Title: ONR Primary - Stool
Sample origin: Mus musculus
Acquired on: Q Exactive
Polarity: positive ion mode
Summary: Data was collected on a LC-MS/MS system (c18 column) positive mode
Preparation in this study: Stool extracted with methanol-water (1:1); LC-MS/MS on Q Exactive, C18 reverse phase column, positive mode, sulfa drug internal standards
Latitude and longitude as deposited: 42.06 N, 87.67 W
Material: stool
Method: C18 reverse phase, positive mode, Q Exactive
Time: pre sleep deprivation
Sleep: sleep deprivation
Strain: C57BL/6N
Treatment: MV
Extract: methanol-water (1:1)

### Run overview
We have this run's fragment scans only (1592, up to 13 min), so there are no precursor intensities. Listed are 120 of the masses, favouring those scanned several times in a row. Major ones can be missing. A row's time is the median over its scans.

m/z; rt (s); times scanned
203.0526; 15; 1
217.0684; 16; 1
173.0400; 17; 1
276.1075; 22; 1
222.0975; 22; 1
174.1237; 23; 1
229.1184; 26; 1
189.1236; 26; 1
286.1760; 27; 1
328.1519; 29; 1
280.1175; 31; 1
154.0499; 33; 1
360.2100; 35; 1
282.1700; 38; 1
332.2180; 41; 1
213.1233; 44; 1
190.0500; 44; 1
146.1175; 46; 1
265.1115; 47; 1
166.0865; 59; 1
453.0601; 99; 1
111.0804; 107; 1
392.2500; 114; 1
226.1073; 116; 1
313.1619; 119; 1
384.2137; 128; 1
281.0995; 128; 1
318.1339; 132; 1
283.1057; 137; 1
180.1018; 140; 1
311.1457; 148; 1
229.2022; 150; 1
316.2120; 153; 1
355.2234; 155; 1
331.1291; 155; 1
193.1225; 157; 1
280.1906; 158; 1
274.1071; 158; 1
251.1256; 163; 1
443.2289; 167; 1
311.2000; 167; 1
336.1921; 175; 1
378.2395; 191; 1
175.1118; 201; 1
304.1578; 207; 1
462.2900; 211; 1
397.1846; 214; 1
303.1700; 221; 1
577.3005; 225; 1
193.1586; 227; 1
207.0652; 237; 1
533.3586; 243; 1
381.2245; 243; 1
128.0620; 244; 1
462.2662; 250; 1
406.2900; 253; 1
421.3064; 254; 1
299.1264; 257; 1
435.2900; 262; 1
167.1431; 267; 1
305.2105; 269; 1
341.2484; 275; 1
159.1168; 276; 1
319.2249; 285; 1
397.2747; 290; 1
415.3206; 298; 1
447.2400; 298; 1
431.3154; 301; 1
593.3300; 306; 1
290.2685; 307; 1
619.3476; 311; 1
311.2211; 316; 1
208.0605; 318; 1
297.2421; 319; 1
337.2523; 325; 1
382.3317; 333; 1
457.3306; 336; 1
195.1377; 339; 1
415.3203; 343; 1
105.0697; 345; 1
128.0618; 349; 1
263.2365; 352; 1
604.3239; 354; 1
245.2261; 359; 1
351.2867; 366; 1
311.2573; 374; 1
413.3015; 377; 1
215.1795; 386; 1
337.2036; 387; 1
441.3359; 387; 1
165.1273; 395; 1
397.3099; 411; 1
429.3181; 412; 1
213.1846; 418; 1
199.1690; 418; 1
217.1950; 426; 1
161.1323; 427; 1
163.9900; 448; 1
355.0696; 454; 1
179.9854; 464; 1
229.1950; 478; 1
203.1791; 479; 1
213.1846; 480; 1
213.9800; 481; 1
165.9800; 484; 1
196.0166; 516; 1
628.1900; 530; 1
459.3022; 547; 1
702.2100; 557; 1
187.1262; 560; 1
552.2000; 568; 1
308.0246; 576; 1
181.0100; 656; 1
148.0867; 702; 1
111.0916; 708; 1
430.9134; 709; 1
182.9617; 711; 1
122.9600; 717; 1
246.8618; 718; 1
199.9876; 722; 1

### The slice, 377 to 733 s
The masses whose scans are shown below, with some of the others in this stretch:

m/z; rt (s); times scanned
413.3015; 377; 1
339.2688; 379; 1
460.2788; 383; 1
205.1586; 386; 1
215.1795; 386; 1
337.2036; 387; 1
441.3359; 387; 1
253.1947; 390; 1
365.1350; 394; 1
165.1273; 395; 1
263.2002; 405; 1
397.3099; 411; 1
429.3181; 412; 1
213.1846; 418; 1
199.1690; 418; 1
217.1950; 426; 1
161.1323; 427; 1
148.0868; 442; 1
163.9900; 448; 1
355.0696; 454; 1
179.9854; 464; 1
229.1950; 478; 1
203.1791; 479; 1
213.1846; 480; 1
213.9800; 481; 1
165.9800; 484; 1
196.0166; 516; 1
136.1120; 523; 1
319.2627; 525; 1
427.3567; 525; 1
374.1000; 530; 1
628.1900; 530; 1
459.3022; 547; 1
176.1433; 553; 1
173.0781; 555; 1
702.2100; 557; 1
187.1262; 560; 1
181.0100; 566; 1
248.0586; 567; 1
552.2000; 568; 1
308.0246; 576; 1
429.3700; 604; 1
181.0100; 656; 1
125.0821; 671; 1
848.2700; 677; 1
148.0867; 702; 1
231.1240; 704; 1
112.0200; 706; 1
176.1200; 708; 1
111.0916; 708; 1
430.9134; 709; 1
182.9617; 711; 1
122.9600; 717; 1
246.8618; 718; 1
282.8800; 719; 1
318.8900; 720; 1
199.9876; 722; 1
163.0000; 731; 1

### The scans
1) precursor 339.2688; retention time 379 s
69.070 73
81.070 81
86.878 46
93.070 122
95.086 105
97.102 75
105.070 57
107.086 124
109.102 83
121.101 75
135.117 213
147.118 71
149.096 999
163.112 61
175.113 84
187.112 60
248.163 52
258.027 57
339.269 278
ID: Ranked ion formulas (unconfirmed): C24H35O+, score 0.74. Assuming C24H35O+: assigned ions: 187.112 C13H15O+, 163.112 C11H15O+, 149.096 C10H13O+, 135.117 C10H15+, 121.101 C9H13+, 109.102 C8H13+, 107.086 C8H11+, 105.070 C8H9+, 97.102 C7H13+, 95.086 C7H11+, 93.070 C7H9+, 81.070 C6H9+, 69.070 C5H9+.

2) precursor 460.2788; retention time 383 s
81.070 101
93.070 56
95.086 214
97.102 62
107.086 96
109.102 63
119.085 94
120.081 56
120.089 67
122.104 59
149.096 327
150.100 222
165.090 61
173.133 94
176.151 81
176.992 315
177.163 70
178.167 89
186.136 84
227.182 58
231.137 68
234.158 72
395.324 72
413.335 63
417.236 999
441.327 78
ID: Ion C21H44NNaO6P+, likely [M+Na]+ of C21H44NO6P; structure open. (p = 0.92).
Peak assignments:
- 417.236 = C19H39NaO6P+
- 231.137 = C15H19O2+
- 177.163 = C13H21+
- 176.992 = C3H7NaO5P+
- 173.133 = C13H17+
- 165.090 = C10H13O2+
- 149.096 = C10H13O+
- 120.081 = C8H10N+
- 119.085 = C9H11+
- 109.102 = C8H13+
- 107.086 = C8H11+
- 97.102 = C7H13+
- 95.086 = C7H11+
- 93.070 = C7H9+
- 81.070 = C6H9+

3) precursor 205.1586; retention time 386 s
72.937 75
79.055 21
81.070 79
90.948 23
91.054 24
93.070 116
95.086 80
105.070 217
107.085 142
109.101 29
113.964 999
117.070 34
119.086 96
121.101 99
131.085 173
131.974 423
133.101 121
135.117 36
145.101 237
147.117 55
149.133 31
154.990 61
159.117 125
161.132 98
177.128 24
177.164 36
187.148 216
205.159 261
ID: The ion is C14H21O+.

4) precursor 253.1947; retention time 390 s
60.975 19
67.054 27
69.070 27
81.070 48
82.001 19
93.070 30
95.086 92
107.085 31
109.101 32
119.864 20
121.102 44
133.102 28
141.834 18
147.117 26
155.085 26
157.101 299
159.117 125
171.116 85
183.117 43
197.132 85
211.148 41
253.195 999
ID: Ion C19H25+, likely [M+H-2H2O]+ of C19H28O2; structure open. (p = 0.72).
Peak assignments:
- 253.195 = C19H25+ (precursor)
- 211.148 = C16H19+
- 197.132 = C15H17+
- 183.117 = C14H15+
- 171.116 = C13H15+
- 159.117 = C12H15+
- 157.101 = C12H13+
- 155.085 = C12H11+
- 147.117 = C11H15+
- 133.102 = C10H13+
- 121.102 = C9H13+
- 109.101 = C8H13+
- 107.085 = C8H11+
- 95.086 = C7H11+
- 93.070 = C7H9+
- 81.070 = C6H9+
- 69.070 = C5H9+
- 67.054 = C5H7+
Chance of each structure for C19H28O2 [M+H-2H2O]+:
- 7% CC12C=CCC1C1C(O)C=C3CC(O)CCC3(C)C1CC2 (in silico)
- 6% CC12CCC(O)CC1=CC=C1C2CCC2(C)C(O)CCC12
- 3% CC12CCC=CC1=CC(O)C1C2CCC2(C)C(O)CCC12 (in silico)
- 84% not listed

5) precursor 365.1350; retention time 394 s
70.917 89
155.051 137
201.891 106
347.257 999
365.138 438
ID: Tentative composition C20H22NaO5+. This scan alone may not settle the call.

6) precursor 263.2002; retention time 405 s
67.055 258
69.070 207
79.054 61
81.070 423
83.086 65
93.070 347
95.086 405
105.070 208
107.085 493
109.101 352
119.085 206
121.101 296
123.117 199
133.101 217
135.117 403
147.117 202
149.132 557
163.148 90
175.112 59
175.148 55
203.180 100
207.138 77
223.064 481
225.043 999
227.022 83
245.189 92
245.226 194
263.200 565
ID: The ion is C17H27O2+. (p = 0.98).
Peak assignments:
- 263.200 = C17H27O2+ (precursor)
- 245.189 = C17H25O+
- 207.138 = C13H19O2+
- 203.180 = C15H23+
- 175.148 = C13H19+
- 175.112 = C12H15O+
- 163.148 = C12H19+
- 149.132 = C11H17+
- 147.117 = C11H15+
- 135.117 = C10H15+
- 133.101 = C10H13+
- 123.117 = C9H15+
- 121.101 = C9H13+
- 119.085 = C9H11+
- 109.101 = C8H13+
- 107.085 = C8H11+
- 105.070 = C8H9+
- 95.086 = C7H11+
- 93.070 = C7H9+
- 83.086 = C6H11+
- 81.070 = C6H9+
- 79.054 = C6H7+
- 69.070 = C5H9+
- 67.055 = C5H7+

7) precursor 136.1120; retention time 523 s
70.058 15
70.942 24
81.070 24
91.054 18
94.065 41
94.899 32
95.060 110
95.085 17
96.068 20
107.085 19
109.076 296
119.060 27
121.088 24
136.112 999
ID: The ion is C9H14N+.

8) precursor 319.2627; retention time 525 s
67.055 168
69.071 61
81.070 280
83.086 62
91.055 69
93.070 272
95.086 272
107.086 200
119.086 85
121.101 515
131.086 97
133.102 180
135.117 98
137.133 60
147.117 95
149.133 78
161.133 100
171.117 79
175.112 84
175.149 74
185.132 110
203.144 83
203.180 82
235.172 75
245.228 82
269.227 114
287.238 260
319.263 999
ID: A weak lead: FA 20:3;O methyl ester, C21H36O3, [M+H-H2O]+. (p = 0.73).
Peak assignments:
- 319.263 = C21H35O2+ (precursor)
- 287.238 = C20H31O+
- 269.227 = C20H29+
- 203.180 = C15H23+
- 203.144 = C14H19O+
- 175.149 = C13H19+
- 175.112 = C12H15O+
- 171.117 = C13H15+
- 161.133 = C12H17+
- 149.133 = C11H17+
- 147.117 = C11H15+
- 137.133 = C10H17+
- 135.117 = C10H15+
- 133.102 = C10H13+
- 131.086 = C10H11+
- 121.101 = C9H13+
- 119.086 = C9H11+
- 107.086 = C8H11+
- 95.086 = C7H11+
- 93.070 = C7H9+
- 91.055 = C7H7+
- 83.086 = C6H11+
- 81.070 = C6H9+
- 69.071 = C5H9+
- 67.055 = C5H7+

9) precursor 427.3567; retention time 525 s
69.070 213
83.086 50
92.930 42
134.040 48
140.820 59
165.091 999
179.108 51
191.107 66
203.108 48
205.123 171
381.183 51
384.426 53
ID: Tentatively CC(C)=CCCC(C)=CCCC(C)CCCC1(C)CCc2c(C)c(O)c(C)c(C)c2O1 or a related isomer (C29H46O2, [M+H]+). (p = 0.52). Class: Prenol lipids.
Peak assignments:
- 205.123 = C13H17O2+
- 191.107 = C12H15O2+
- 165.091 = C10H13O2+
- 83.086 = C6H11+
- 69.070 = C5H9+
Chance of each structure for C29H46O2 [M+H]+:
- 48% CC(C)=CCCC(C)=CCCC(C)CCCC1(C)CCc2c(C)c(O)c(C)c(C)c2O1
- 52% not listed

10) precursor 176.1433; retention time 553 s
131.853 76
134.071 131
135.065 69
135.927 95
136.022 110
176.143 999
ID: Tentative composition C12H18N+.

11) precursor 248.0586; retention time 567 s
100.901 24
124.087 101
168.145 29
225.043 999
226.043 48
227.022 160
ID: Reads as siloxane background ion. (p = 0.95)

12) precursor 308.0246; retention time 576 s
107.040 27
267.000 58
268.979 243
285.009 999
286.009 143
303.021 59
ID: Reads as siloxane background ion. (p = 0.95)

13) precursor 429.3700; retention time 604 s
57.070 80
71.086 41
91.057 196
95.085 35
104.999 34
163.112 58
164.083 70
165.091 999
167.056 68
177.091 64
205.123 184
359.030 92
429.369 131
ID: Tentative composition C29H49O2+. (p = 0.58).
Peak assignments:
- 429.369 = C29H49O2+ (precursor)
- 205.123 = C13H17O2+
- 177.091 = C11H13O2+
- 165.091 = C10H13O2+
- 163.112 = C11H15O+
- 71.086 = C5H11+
- 57.070 = C4H9+
Chance of each structure:
- 14% Cc1c(C)c2c(c(C)c1O)C=CC(C)(CCCC(C)CCCC(C)CCCC(C)C)O2 as [M+H]+
- 9% Cc1c(C)c2c(c(C)c1O)CCC(C)(CCCC(C)CCCC(C)CCCC(C)(C)O)O2 as [M+H-H2O]+
- 77% not listed

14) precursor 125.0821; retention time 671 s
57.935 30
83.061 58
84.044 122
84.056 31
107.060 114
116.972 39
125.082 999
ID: Tentative composition C5H9N4+.

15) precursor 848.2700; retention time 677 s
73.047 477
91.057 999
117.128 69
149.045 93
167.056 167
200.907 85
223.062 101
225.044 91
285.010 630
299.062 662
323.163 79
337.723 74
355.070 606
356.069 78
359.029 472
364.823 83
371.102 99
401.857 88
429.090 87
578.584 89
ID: Reads as siloxane background ion. (p = 0.95)

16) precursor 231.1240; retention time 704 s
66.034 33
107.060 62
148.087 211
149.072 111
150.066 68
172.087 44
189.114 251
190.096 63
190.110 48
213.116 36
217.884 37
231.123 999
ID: Ion C12H15N4O+, likely [M+H]+ of C12H14N4O; structure open. (p = 0.89).
Peak assignments:
- 231.123 = C12H15N4O+ (precursor)
- 190.110 = C11H14N2O+•
- 189.114 = C10H13N4+
- 172.087 = C10H10N3+
- 150.066 = C7H8N3O+
- 148.087 = C8H10N3+
- 107.060 = C6H7N2+
- 66.034 = C4H4N+

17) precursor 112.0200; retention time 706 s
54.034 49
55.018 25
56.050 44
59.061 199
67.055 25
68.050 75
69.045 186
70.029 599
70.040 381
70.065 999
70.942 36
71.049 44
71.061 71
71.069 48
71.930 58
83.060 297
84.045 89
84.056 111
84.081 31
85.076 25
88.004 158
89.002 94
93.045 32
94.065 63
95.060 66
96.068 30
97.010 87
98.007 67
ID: No confident match or formula.

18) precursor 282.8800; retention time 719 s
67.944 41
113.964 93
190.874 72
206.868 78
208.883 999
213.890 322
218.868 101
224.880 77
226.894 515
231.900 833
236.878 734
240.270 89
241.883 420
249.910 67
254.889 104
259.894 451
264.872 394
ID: Reads as inorganic or metal-containing ion. (p = 0.80)

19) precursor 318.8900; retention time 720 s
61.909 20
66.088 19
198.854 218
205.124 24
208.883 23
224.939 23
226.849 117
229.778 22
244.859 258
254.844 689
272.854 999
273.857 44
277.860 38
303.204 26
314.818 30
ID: Reads as inorganic or metal-containing ion. (p = 0.80)

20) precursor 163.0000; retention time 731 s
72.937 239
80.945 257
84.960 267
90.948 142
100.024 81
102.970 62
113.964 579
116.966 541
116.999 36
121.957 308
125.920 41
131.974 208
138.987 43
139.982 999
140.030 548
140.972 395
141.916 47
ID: Reads as inorganic or metal-containing ion. (p = 0.80)

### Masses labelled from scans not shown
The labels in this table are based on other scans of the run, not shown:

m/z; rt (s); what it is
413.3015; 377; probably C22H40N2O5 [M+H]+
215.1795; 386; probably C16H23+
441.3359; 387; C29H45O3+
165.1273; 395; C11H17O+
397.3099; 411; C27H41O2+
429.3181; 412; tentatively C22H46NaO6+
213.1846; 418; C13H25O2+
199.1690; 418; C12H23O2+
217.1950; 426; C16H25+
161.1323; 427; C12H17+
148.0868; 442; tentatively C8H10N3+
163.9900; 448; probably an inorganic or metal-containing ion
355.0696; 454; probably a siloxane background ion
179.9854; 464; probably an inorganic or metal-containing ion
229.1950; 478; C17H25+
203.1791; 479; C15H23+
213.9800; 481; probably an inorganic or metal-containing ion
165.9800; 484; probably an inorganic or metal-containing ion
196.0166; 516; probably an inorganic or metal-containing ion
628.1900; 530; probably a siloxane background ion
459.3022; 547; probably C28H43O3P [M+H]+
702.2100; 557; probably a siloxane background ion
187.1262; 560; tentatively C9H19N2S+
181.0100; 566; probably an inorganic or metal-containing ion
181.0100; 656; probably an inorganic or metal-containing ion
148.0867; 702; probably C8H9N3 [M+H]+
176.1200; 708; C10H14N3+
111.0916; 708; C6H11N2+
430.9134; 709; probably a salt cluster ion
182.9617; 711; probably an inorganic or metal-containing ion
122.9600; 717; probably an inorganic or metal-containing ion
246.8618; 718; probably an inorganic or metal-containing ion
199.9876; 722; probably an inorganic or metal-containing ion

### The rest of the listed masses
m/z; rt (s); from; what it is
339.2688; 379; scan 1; unknown
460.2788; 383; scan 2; probably C21H44NO6P [M+Na]+
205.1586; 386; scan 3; probably C14H21O+
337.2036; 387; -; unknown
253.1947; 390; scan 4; probably C19H28O2 [M+H-2H2O]+
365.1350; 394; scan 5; tentatively C20H22NaO5+
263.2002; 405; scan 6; C17H27O2+
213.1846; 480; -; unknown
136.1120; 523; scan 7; probably C9H14N+
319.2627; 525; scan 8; tentatively FA 20:3;O methyl ester, C21H36O3 [M+H-H2O]+
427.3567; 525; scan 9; tentatively CC(C)=CCCC(C)=CCCC(C)CCCC1(C)CCc2c(C)c(O)c(C)c(C)c2O1 or an isomer, C29H46O2 [M+H]+
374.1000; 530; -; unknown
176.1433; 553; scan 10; tentatively C12H18N+
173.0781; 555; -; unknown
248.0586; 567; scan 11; probably a siloxane background ion
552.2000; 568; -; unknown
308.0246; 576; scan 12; probably a siloxane background ion
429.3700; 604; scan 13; tentatively C29H49O2+
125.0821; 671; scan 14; tentatively C5H9N4+
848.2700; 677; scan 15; probably a siloxane background ion
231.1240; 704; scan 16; probably C12H14N4O [M+H]+
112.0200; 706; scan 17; unknown
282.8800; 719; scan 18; probably an inorganic or metal-containing ion
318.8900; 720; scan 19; probably an inorganic or metal-containing ion
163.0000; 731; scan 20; probably an inorganic or metal-containing ion